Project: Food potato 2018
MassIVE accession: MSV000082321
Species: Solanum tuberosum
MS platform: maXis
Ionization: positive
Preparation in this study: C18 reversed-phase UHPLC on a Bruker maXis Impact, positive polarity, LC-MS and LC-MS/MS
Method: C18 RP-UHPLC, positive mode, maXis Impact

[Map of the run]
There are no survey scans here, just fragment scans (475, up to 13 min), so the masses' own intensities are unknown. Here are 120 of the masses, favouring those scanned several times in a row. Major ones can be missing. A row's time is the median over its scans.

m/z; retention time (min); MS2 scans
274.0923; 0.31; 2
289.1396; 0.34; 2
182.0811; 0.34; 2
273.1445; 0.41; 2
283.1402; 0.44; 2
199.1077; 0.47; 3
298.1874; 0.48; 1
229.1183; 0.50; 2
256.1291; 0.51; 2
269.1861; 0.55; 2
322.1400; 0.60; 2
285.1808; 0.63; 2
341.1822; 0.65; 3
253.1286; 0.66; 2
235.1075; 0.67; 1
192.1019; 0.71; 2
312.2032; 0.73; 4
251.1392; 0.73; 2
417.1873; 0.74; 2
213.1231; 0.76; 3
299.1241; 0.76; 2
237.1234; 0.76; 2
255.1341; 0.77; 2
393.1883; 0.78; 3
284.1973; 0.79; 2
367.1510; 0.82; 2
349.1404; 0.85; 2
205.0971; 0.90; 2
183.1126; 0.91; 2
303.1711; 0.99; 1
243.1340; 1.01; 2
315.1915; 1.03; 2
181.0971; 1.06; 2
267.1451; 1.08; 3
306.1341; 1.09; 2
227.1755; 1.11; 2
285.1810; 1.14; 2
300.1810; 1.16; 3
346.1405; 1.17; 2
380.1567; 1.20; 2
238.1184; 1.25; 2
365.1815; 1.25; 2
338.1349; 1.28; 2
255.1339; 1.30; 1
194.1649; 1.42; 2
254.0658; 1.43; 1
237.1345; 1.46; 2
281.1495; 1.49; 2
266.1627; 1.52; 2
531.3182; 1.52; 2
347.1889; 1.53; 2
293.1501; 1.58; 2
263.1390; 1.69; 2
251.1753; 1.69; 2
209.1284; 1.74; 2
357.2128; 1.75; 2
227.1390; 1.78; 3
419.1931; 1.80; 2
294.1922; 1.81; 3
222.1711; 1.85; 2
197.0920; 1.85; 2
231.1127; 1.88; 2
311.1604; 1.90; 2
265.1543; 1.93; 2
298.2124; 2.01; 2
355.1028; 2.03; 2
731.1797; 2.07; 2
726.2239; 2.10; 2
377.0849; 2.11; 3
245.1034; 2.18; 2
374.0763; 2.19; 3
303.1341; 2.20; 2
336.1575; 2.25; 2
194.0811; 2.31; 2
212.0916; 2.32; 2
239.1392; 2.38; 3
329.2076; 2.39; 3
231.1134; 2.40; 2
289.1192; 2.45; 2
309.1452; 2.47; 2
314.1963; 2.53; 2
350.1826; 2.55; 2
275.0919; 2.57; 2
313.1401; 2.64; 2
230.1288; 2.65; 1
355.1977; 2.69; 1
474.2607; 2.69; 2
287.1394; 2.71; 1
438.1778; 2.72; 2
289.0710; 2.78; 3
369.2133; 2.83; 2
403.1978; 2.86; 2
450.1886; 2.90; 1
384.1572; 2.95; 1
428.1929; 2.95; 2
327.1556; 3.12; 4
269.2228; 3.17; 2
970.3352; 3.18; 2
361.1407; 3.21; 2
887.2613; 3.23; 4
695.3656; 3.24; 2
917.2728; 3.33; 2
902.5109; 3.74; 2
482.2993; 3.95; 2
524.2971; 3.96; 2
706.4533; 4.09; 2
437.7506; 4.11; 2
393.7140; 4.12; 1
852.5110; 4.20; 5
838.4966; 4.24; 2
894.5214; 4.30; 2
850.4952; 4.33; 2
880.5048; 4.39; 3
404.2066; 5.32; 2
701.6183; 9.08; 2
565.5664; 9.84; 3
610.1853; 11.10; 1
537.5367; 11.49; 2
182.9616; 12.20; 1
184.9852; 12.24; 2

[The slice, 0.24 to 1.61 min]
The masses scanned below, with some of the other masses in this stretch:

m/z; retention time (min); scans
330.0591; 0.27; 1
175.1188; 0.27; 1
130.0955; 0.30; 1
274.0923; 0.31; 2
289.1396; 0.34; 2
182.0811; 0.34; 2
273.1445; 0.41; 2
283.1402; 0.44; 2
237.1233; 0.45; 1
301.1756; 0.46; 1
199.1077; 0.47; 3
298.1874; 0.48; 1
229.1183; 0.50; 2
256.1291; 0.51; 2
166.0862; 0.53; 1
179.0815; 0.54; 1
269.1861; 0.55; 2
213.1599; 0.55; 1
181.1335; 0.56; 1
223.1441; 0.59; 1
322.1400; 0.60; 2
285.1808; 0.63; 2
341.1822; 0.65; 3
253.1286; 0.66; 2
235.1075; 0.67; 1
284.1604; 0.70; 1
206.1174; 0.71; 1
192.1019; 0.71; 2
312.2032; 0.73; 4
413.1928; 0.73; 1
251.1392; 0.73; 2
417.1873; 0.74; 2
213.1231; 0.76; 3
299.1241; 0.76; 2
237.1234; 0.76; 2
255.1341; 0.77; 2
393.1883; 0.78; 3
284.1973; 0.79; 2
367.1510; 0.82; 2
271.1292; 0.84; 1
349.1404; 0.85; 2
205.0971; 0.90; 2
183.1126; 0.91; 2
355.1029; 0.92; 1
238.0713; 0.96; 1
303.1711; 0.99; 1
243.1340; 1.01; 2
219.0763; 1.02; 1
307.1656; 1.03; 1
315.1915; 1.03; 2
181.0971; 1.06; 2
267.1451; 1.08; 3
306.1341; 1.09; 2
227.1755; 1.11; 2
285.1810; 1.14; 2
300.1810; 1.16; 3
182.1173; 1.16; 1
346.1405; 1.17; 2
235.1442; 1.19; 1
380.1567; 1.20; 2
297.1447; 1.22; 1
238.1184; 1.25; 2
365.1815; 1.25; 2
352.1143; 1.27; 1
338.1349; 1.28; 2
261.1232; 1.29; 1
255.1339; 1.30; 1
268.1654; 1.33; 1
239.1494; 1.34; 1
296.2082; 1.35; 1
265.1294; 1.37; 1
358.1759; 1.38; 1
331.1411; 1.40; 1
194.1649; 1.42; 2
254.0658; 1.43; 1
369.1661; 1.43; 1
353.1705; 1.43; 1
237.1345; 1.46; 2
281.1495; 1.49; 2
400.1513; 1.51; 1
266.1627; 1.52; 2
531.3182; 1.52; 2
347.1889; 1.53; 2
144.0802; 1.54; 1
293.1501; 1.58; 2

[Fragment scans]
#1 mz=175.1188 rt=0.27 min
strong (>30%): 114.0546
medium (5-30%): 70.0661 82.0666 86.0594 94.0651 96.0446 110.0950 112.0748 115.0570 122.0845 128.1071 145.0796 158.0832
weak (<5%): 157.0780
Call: C6H15N4O2+; most likely C6H14N4O2 as [M+H]+. No structure assigned. Estimated probability 0.91. Class: Carboxylic acids and derivatives.
Peak formulas, by exact mass:
- 70.0661 C4H8N+
- 86.0594 C4H8NO+
- 96.0446 C5H6NO+
- 114.0546 C5H8NO2+
Possible structures for C6H14N4O2 [M+H]+ (probability):
- Arginine, NC(N)=NCCCC(N)C(=O)O: 35%
- other: 65%

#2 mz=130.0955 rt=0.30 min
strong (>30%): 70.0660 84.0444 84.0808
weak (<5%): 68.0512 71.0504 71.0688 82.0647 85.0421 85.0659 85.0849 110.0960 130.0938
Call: Fragments with one fitting formula: 84.0444 C4H6NO+.

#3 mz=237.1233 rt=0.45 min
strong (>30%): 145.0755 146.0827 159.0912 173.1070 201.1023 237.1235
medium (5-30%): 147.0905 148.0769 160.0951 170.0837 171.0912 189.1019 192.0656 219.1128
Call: The ion is C12H17N2O3+. Estimated probability 0.99.
Peak formulas, by exact mass:
- 145.0755 C9H9N2+
- 146.0827 C9H10N2+•
- 147.0905 C9H11N2+
- 159.0912 C10H11N2+
- 170.0837 C11H10N2+•
- 171.0912 C11H11N2+
- 173.1070 C11H13N2+
- 189.1019 C11H13N2O+
- 192.0656 C10H10NO3+
- 201.1023 C12H13N2O+
- 219.1128 C12H15N2O2+
- 237.1235 precursor

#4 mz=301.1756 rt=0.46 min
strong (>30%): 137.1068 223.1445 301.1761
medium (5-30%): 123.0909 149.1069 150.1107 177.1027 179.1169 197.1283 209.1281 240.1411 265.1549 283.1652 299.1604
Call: Ion C14H25N2O5+; neutral C14H24N2O5, RDBE 4; structure open.
Peak formulas, by exact mass:
- 123.0909 C7H11N2+
- 137.1068 C8H13N2+
- 149.1069 C9H13N2+
- 179.1169 C10H15N2O+
- 197.1283 C10H17N2O2+
- 209.1281 C11H17N2O2+
- 223.1445 C12H19N2O2+
- 265.1549 C14H21N2O3+
- 283.1652 C14H23N2O4+
- 301.1761 precursor

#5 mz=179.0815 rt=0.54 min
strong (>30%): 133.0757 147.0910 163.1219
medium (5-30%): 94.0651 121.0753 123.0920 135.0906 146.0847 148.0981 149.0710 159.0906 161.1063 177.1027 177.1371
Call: The ion is C9H11N2O2+.

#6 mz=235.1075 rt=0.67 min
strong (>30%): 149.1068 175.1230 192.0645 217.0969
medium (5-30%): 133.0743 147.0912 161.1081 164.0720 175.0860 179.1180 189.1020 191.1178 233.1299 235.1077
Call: C12H15N2O3+; most likely C12H14N2O3 as [M+H]+. No structure assigned. Estimated probability 0.84.
Peak formulas, by exact mass:
- 147.0912 C9H11N2+
- 149.1068 C9H13N2+
- 161.1081 C10H13N2+
- 175.0860 C10H11N2O+
- 179.1180 C10H15N2O+
- 189.1020 C11H13N2O+
- 191.1178 C11H15N2O+
- 192.0645 C10H10NO3+
- 217.0969 C12H13N2O2+
- 235.1077 precursor

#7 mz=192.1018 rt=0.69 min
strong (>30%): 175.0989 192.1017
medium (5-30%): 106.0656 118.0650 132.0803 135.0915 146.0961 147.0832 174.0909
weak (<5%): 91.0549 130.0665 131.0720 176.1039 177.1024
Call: The ion is C11H14NO2+. Estimated probability 0.98.
Peak formulas, by exact mass:
- 91.0549 C7H7+
- 106.0656 C7H8N+
- 118.0650 C8H8N+
- 131.0720 C9H9N+•
- 132.0803 C9H10N+
- 146.0961 C10H12N+
- 174.0909 C11H12NO+
- 175.0989 C11H13NO+•
- 192.1017 precursor

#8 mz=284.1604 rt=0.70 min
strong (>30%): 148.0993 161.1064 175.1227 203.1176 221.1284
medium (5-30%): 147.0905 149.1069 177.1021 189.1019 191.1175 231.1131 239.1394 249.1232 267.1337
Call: The ion is C13H22N3O4+. Estimated probability 0.91.
Peak formulas, by exact mass:
- 147.0905 C9H11N2+
- 148.0993 C9H12N2+•
- 149.1069 C9H13N2+
- 161.1064 C10H13N2+
- 175.1227 C11H15N2+
- 177.1021 C10H13N2O+
- 189.1019 C11H13N2O+
- 191.1175 C11H15N2O+
- 203.1176 C12H15N2O+
- 221.1284 C12H17N2O2+
- 231.1131 C13H15N2O2+
- 239.1394 C12H19N2O3+
- 249.1232 C13H17N2O3+
- 267.1337 C13H19N2O4+

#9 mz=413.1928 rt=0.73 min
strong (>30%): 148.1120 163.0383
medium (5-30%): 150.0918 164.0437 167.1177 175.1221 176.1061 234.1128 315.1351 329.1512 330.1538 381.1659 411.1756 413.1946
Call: C19H29N2O8+; most likely C19H28N2O8 as [M+H]+. No structure assigned. Estimated probability 0.91.
Peak formulas, by exact mass:
- 148.1120 C10H14N+
- 150.0918 C9H12NO+
- 163.0383 C9H7O3+
- 167.1177 C9H15N2O+
- 175.1221 C11H15N2+
- 176.1061 C11H14NO+
- 234.1128 C13H16NO3+
- 315.1351 C17H19N2O4+
- 329.1512 C18H21N2O4+
- 381.1659 C18H25N2O7+
- 413.1946 precursor
Possible structures for C19H28N2O8 [M+H]+ (probability):
- O=C(C=Cc1ccc(O)c(O)c1)NCCCCNCC(=O)C(O)C(O)C(O)CO (in silico): 18%
- other: 82%

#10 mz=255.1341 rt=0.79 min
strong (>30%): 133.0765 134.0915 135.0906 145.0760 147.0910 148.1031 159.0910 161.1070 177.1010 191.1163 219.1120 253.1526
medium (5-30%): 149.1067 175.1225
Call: C12H19N2O4+; most likely C12H18N2O4 as [M+H]+. No structure assigned. Estimated probability 0.75.
Peak formulas, by exact mass:
- 133.0765 C8H9N2+
- 135.0906 C8H11N2+
- 145.0760 C9H9N2+
- 147.0910 C9H11N2+
- 149.1067 C9H13N2+
- 159.0910 C10H11N2+
- 161.1070 C10H13N2+
- 175.1225 C11H15N2+
- 177.1010 C10H13N2O+
- 191.1163 C11H15N2O+
- 219.1120 C12H15N2O2+

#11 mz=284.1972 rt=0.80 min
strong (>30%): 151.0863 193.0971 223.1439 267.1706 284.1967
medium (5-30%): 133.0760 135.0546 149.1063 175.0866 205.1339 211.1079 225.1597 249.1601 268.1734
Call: The ion is C14H26N3O3+. Estimated probability 0.93.
Peak formulas, by exact mass:
- 133.0760 C8H9N2+
- 135.0546 C7H7N2O+
- 149.1063 C9H13N2+
- 151.0863 C8H11N2O+
- 205.1339 C12H17N2O+
- 211.1079 C10H15N2O3+
- 223.1439 C12H19N2O2+
- 225.1597 C12H21N2O2+
- 249.1601 C14H21N2O2+
- 267.1706 C14H23N2O3+

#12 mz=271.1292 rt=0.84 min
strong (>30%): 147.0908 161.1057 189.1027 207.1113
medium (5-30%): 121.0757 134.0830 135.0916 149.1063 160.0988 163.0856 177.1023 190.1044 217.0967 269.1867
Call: C12H19N2O5+; most likely C12H18N2O5 as [M+H]+. No structure assigned. Estimated probability 0.97.
Peak formulas, by exact mass:
- 121.0757 C7H9N2+
- 134.0830 C8H10N2+•
- 135.0916 C8H11N2+
- 147.0908 C9H11N2+
- 149.1063 C9H13N2+
- 160.0988 C10H12N2+•
- 163.0856 C9H11N2O+
- 177.1023 C10H13N2O+
- 189.1027 C11H13N2O+
- 207.1113 C11H15N2O2+
- 217.0967 C12H13N2O2+

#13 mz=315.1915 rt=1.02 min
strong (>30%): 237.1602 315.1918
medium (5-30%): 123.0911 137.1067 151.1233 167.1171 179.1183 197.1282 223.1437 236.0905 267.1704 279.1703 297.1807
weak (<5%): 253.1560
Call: C15H27N2O5+; most likely C15H26N2O5 as [M+H]+. No structure assigned. Estimated probability 0.77.
Peak formulas, by exact mass:
- 123.0911 C7H11N2+
- 137.1067 C8H13N2+
- 151.1233 C9H15N2+
- 167.1171 C9H15N2O+
- 179.1183 C10H15N2O+
- 197.1282 C10H17N2O2+
- 223.1437 C12H19N2O2+
- 237.1602 C13H21N2O2+
- 253.1560 C13H21N2O3+
- 267.1704 C14H23N2O3+
- 279.1703 C15H23N2O3+
- 297.1807 C15H25N2O4+
- 315.1918 precursor

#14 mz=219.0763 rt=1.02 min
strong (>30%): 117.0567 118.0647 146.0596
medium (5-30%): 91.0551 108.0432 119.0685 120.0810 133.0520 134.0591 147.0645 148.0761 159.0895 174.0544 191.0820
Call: C11H11N2O3+; most likely C11H10N2O3 as [M+H]+. No structure assigned. Estimated probability 0.97.
Peak formulas, by exact mass:
- 91.0551 C7H7+
- 108.0432 C6H6NO+
- 117.0567 C8H7N+•
- 118.0647 C8H8N+
- 120.0810 C8H10N+
- 134.0591 C8H8NO+
- 146.0596 C9H8NO+
- 148.0761 C9H10NO+
- 174.0544 C10H8NO2+
- 191.0820 C10H11N2O2+

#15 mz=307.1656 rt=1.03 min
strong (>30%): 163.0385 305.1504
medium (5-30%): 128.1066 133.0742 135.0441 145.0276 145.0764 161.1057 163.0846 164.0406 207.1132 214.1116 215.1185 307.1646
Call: C16H23N2O4+; most likely C16H22N2O4 as [M+H]+. No structure assigned. Estimated probability 0.91. Class: Cinnamic acids and derivatives.
Peak formulas, by exact mass:
- 128.1066 C7H14NO+
- 135.0441 C8H7O2+
- 145.0276 C9H5O2+
- 145.0764 C9H9N2+
- 163.0385 C9H7O3+
- 207.1132 C11H15N2O2+
- 215.1185 C13H15N2O+
- 307.1646 precursor
Possible structures for C16H22N2O4 [M+H]+ (probability):
- CCC(=O)NCCCCNC(=O)C=Cc1ccc(O)c(O)c1 (in silico): 16%
- CC(=O)NCCCCCNC(=O)C=Cc1ccc(O)c(O)c1 (in silico): 5%
- other: 79%

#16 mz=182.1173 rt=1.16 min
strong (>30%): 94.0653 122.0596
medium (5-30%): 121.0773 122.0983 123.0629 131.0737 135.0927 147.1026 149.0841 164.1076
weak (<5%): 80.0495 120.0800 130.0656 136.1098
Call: C10H16NO2+; most likely C10H15NO2 as [M+H]+. No structure assigned. Estimated probability 0.95.
Peak formulas, by exact mass:
- 80.0495 C5H6N+
- 94.0653 C6H8N+
- 120.0800 C8H10N+
- 122.0596 C7H8NO+
- 130.0656 C9H8N+
- 164.1076 C10H14NO+

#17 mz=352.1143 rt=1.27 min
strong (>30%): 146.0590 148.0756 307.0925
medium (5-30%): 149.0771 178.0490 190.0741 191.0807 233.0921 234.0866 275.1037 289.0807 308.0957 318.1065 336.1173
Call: Losses from the precursor: CH3NO to 307.0925. Tentative formulas, best first: C15H18N3O7+, score 0.58. The first would be C15H17N3O7 as [M+H]+. If C15H18N3O7+: assigned ions: 307.0925 C14H15N2O6+, 289.0807 C14H13N2O5+, 275.1037 C14H15N2O4+, 234.0866 C11H12N3O3+, 233.0921 C12H13N2O3+, 191.0807 C10H11N2O2+, 178.0490 C9H8NO3+, 148.0756 C9H10NO+, 146.0590 C9H8NO+.

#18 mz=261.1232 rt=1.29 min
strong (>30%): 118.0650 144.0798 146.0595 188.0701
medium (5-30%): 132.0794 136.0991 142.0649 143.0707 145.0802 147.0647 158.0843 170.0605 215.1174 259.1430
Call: C14H17N2O3+; most likely C14H16N2O3 as [M+H]+. No structure assigned. Estimated probability 0.96.
Peak formulas, by exact mass:
- 118.0650 C8H8N+
- 132.0794 C9H10N+
- 136.0991 C8H12N2+•
- 142.0649 C10H8N+
- 143.0707 C7H11O3+
- 144.0798 C10H10N+
- 146.0595 C9H8NO+
- 158.0843 C10H10N2+•
- 170.0605 C11H8NO+
- 188.0701 C11H10NO2+
- 215.1174 C13H15N2O+
Possible structures for C14H16N2O3 [M+H]+ (probability):
- 3-(1H-indol-3-yl)-2-(2-oxopropylamino)propanoic acid, CC(=O)CNC(Cc1c[nH]c2ccccc12)C(=O)O: 44%
- CC(C=O)NC(Cc1c[nH]c2ccccc12)C(=O)O: 4%
- other: 52%

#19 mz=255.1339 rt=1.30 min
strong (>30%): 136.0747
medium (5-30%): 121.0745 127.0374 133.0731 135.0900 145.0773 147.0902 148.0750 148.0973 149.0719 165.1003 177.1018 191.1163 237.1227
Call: Ion formula probably C12H19N2O4+. Estimated probability 0.65.
Peak formulas, by exact mass:
- 136.0747 C8H10NO+
- 147.0902 C9H11N2+
- 148.0750 C9H10NO+
- 148.0973 C6H14NO3+
- 177.1018 C10H13N2O+
- 191.1163 C11H15N2O+
- 237.1227 C12H17N2O3+

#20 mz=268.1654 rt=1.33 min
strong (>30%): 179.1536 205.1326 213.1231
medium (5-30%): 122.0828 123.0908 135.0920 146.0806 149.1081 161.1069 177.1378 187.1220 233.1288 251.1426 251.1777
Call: Ion formula probably C13H22N3O3+. Estimated probability 0.69.
Peak formulas, by exact mass:
- 122.0828 C7H10N2+•
- 123.0908 C7H11N2+
- 135.0920 C8H11N2+
- 146.0806 C6H12NO3+
- 149.1081 C9H13N2+
- 161.1069 C10H13N2+
- 177.1378 C11H17N2+
- 179.1536 C11H19N2+
- 187.1220 C12H15N2+
- 205.1326 C12H17N2O+
- 213.1231 C10H17N2O3+
- 233.1288 C13H17N2O2+

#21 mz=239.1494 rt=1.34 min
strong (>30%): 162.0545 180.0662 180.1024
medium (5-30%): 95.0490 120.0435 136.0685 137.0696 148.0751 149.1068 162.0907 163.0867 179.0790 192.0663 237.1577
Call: Ion formula probably C11H19N4O2+. This spectrum alone may not be enough to confirm it. Estimated probability 0.51.
Peak formulas, by exact mass:
- 95.0490 C6H7O+
- 120.0435 C7H6NO+
- 137.0696 C7H9N2O+
- 148.0751 C9H10NO+
- 149.1068 C9H13N2+
- 162.0907 C10H12NO+
- 163.0867 C9H11N2O+
- 180.1024 C10H14NO2+

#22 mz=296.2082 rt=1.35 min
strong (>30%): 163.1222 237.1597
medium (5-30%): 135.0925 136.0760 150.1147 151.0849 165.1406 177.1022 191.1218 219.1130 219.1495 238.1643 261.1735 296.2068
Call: Tentative formulas, best first: C14H26N5O2+, score 0.87. The first would be C14H25N5O2 as [M+H]+. If C14H26N5O2+: assigned product ions: 237.1597 C13H21N2O2+, 219.1495 C13H19N2O+, 177.1022 C10H13N2O+, 163.1222 C10H15N2+, 136.0760 C8H10NO+, 135.0925 C8H11N2+.

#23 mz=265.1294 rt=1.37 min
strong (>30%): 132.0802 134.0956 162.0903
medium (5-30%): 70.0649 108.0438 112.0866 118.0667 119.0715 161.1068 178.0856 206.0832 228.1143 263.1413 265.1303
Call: Losses from the precursor: C6H10O4 to 119.0715. Fragments with one fitting formula: 161.1068 C10H13N2+, 134.0956 C9H12N+, 132.0802 C9H10N+, 70.0649 C4H8N+. Tentative formulas, best first: C12H17N4O3+, score 0.48.

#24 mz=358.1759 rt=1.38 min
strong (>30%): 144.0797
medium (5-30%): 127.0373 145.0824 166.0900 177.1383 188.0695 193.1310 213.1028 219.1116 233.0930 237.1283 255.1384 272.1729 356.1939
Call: Tentative formulas, best first: C19H24N3O4+, score 0.41.

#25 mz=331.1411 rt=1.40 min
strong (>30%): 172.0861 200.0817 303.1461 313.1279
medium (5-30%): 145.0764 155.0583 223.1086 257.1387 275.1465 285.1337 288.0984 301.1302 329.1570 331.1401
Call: C16H19N4O4+; most likely C16H18N4O4 as [M+H]+. No structure assigned. This scan alone may not settle the call. Estimated probability 0.72.
Peak formulas, by exact mass:
- 145.0764 C9H9N2+
- 155.0583 C7H9NO3+•
- 172.0861 C10H10N3+
- 200.0817 C11H10N3O+
- 223.1086 C11H15N2O3+
- 257.1387 C14H17N4O+
- 285.1337 C15H17N4O2+
- 288.0984 C14H14N3O4+
- 301.1302 C15H17N4O3+
- 303.1461 C15H19N4O3+
- 313.1279 C16H17N4O3+
- 331.1401 precursor

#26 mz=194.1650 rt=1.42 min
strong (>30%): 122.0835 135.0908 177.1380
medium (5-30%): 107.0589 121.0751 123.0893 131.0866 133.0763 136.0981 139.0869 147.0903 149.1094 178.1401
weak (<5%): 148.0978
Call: C11H20N3+; most likely C11H19N3 as [M+H]+. No structure assigned. Estimated probability 0.86. Class: Diazines.
Peak formulas, by exact mass:
- 121.0751 C7H9N2+
- 122.0835 C7H10N2+•
- 135.0908 C8H11N2+
- 177.1380 C11H17N2+

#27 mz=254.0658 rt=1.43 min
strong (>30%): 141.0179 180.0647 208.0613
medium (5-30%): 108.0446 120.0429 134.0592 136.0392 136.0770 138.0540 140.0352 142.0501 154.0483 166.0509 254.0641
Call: C11H12NO6+; most likely C11H11NO6 as [M+H]+. No structure assigned. Estimated probability 0.74. Class: Carboxylic acids and derivatives.
Peak formulas, by exact mass:
- 108.0446 C6H6NO+
- 120.0429 C7H6NO+
- 134.0592 C8H8NO+
- 136.0392 C7H6NO2+
- 138.0540 C7H8NO2+
- 141.0179 C6H5O4+
- 142.0501 C6H8NO3+
- 154.0483 C7H8NO3+
- 180.0647 C9H10NO3+
- 208.0613 C10H10NO4+
- 254.0641 precursor

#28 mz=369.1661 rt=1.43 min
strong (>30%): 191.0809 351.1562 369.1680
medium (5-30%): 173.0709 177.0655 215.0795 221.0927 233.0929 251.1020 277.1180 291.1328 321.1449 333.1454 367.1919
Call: Losses from the precursor: H2O to 351.1562, 2 H2O to 333.1454. Tentative formulas, best first: C16H26N4O4P+, score 0.09.

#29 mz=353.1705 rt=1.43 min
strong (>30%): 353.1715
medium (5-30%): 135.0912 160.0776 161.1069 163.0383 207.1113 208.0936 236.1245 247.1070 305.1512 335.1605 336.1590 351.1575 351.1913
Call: Losses from the precursor: H2O to 335.1605, C6H10O4 to 207.1113. Fragments with one fitting formula: 161.1069 C10H13N2+, 135.0912 C8H11N2+.

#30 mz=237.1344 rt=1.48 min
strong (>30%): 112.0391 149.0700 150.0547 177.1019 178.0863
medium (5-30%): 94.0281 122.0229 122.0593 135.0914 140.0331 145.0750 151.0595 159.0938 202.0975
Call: Ion formula probably C11H17N4O2+. This spectrum alone may not be enough to confirm it. Estimated probability 0.76.
Peak formulas, by exact mass:
- 94.0281 C5H4NO+
- 112.0391 C5H6NO2+
- 122.0229 C6H4NO2+
- 122.0593 C7H8NO+
- 135.0914 C8H11N2+
- 140.0331 C4H4N4O2+•
- 145.0750 C9H9N2+
- 149.0700 C8H9N2O+
- 150.0547 C8H8NO2+
- 177.1019 C10H13N2O+
- 178.0863 C10H12NO2+
- 202.0975 C11H12N3O+

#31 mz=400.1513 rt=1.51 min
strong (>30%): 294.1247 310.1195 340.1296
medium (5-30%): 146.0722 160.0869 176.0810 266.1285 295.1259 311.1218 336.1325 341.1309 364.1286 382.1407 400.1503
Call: C20H22N3O6+; most likely C20H21N3O6 as [M+H]+. No structure assigned. Estimated probability 0.87.
Peak formulas, by exact mass:
- 160.0869 C9H10N3+
- 176.0810 C9H10N3O+
- 266.1285 C16H16N3O+
- 336.1325 C19H18N3O3+
- 340.1296 C18H18N3O4+
- 364.1286 C20H18N3O4+
- 382.1407 C20H20N3O5+
- 400.1503 precursor

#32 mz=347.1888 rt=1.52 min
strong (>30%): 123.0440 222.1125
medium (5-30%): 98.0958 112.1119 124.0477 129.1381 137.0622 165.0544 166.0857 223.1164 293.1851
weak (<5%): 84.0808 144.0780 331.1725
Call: Fragments with one fitting formula: 129.1381 C7H17N2+, 112.1119 C7H14N+, 98.0958 C6H12N+.

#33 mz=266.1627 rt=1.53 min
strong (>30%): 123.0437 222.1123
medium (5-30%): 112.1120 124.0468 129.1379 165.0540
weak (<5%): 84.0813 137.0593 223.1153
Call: Fragments with one fitting formula: 129.1379 C7H17N2+, 112.1120 C7H14N+. Tentative formulas, best first: C12H20N5O2+, score 0.10.

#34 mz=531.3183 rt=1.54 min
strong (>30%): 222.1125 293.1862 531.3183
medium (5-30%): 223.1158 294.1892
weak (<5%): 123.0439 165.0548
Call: Likely Kukoamine A, O=C(CCc1ccc(O)c(O)c1)NCCCNCCCCNCCCNC(=O)CCc1ccc(O)c(O)c1 (C28H42N4O6, [M+H]+). Estimated probability 0.80. Class: Phenols.
Peak formulas, by exact mass:
- 165.0548 C9H9O3+ (*C(=O)CCc1ccc(O)c(O)c1)
- 222.1125 C12H16NO3+ (*CCCNC(=O)CCc1ccc(O)c(O)c1)
- 293.1862 C16H25N2O3+ (*CCCCNCCCNC(=O)CCc1ccc(O)c(O)c1)
- 531.3183 precursor
Possible structures for C28H42N4O6 [M+H]+ (probability):
- Kukoamine A, O=C(CCc1ccc(O)c(O)c1)NCCCNCCCCNCCCNC(=O)CCc1ccc(O)c(O)c1: 80%
- Kukoamine B, NCCCN(CCCCNCCCNC(=O)CCc1ccc(O)c(O)c1)C(=O)CCc1ccc(O)c(O)c1: 14%
- other: 6%

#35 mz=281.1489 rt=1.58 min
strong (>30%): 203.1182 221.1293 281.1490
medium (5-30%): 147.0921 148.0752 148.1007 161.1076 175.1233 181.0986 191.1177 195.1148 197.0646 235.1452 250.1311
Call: Ion formula probably C14H21N2O4+. Estimated probability 0.59.
Peak formulas, by exact mass:
- 147.0921 C9H11N2+
- 148.0752 C9H10NO+
- 161.1076 C10H13N2+
- 175.1233 C11H15N2+
- 191.1177 C11H15N2O+
- 203.1182 C12H15N2O+
- 221.1293 C12H17N2O2+
- 235.1452 C13H19N2O2+
- 250.1311 C13H18N2O3+•
- 281.1490 precursor

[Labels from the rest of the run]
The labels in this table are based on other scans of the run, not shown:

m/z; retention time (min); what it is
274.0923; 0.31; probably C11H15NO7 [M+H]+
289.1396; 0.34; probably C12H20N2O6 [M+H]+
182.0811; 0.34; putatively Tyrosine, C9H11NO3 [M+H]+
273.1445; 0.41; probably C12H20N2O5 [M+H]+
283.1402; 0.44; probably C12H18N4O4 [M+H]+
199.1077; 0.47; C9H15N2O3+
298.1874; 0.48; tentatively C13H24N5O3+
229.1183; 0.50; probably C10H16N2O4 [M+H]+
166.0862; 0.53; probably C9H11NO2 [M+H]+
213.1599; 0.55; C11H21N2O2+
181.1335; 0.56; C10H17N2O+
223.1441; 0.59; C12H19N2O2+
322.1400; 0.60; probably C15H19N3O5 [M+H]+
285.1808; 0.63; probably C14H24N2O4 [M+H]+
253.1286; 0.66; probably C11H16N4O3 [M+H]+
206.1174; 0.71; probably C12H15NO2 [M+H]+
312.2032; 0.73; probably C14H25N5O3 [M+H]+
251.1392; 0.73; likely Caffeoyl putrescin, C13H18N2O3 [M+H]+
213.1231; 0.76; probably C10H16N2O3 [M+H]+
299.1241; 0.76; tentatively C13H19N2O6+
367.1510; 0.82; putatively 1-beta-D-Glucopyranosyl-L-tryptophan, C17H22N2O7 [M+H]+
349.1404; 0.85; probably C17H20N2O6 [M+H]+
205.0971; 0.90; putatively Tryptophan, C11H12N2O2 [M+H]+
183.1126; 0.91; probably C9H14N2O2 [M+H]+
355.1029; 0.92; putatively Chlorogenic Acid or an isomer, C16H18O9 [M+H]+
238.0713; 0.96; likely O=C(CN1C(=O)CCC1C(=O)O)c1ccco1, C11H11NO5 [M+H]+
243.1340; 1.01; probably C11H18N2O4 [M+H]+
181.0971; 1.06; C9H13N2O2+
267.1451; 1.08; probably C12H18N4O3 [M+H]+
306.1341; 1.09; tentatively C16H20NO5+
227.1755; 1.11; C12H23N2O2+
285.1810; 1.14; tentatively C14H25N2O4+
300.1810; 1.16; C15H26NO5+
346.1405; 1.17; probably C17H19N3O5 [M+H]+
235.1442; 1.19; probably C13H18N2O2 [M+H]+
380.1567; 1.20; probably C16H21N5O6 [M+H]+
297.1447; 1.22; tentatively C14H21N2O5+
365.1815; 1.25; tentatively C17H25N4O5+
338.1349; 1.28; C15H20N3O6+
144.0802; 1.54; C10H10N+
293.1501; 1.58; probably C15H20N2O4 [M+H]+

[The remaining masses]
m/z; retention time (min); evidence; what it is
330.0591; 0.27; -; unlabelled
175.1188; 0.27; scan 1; probably C6H14N4O2 [M+H]+
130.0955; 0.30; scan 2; unlabelled
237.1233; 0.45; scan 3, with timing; probably [M+H-2H2O]+ of the molecule that gives 273.1445 (C12H20N2O5)
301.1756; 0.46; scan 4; C14H25N2O5+
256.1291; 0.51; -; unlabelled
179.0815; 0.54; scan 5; probably C9H11N2O2+
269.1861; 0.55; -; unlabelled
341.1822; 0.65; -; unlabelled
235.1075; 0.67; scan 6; probably C12H14N2O3 [M+H]+
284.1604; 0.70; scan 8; C13H22N3O4+
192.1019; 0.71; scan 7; C11H14NO2+
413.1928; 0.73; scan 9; probably C19H28N2O8 [M+H]+
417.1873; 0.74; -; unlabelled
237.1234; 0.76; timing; probably [M+H-H2O]+ of the molecule that gives 255.1341 (C12H18N2O4)
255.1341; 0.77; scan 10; probably C12H18N2O4 [M+H]+
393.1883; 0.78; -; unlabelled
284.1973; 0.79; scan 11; C14H26N3O3+
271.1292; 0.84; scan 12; probably C12H18N2O5 [M+H]+
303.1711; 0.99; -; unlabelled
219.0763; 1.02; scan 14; probably C11H10N2O3 [M+H]+
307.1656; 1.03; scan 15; probably C16H22N2O4 [M+H]+
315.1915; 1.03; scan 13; probably C15H26N2O5 [M+H]+
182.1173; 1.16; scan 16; probably C10H15NO2 [M+H]+
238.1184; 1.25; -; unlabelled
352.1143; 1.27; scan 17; unlabelled
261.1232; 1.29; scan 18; probably C14H16N2O3 [M+H]+
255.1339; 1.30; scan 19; tentatively C12H19N2O4+
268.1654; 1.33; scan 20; tentatively C13H22N3O3+
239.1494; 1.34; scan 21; tentatively C11H19N4O2+
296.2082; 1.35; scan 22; unlabelled
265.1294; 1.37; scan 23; unlabelled
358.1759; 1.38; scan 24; unlabelled
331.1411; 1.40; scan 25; probably C16H18N4O4 [M+H]+
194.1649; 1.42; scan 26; probably C11H19N3 [M+H]+
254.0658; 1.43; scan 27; probably C11H11NO6 [M+H]+
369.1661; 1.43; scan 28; unlabelled
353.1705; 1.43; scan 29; unlabelled
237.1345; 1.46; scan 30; tentatively C11H17N4O2+
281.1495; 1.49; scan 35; tentatively C14H21N2O4+
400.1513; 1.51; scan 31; probably C20H21N3O6 [M+H]+
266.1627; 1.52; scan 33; unlabelled
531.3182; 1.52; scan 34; likely Kukoamine A, C28H42N4O6 [M+H]+
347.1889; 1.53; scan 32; unlabelled

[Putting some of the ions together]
- At 0.41 min, 2 masses probably come from one molecule, C12H20N2O5: 273.1445 [M+H]+ and 237.1233 [M+H-2H2O]+.
- At 0.77 min, 2 masses probably come from one molecule, C12H18N2O4: 255.1341 [M+H]+ and 237.1234 [M+H-H2O]+.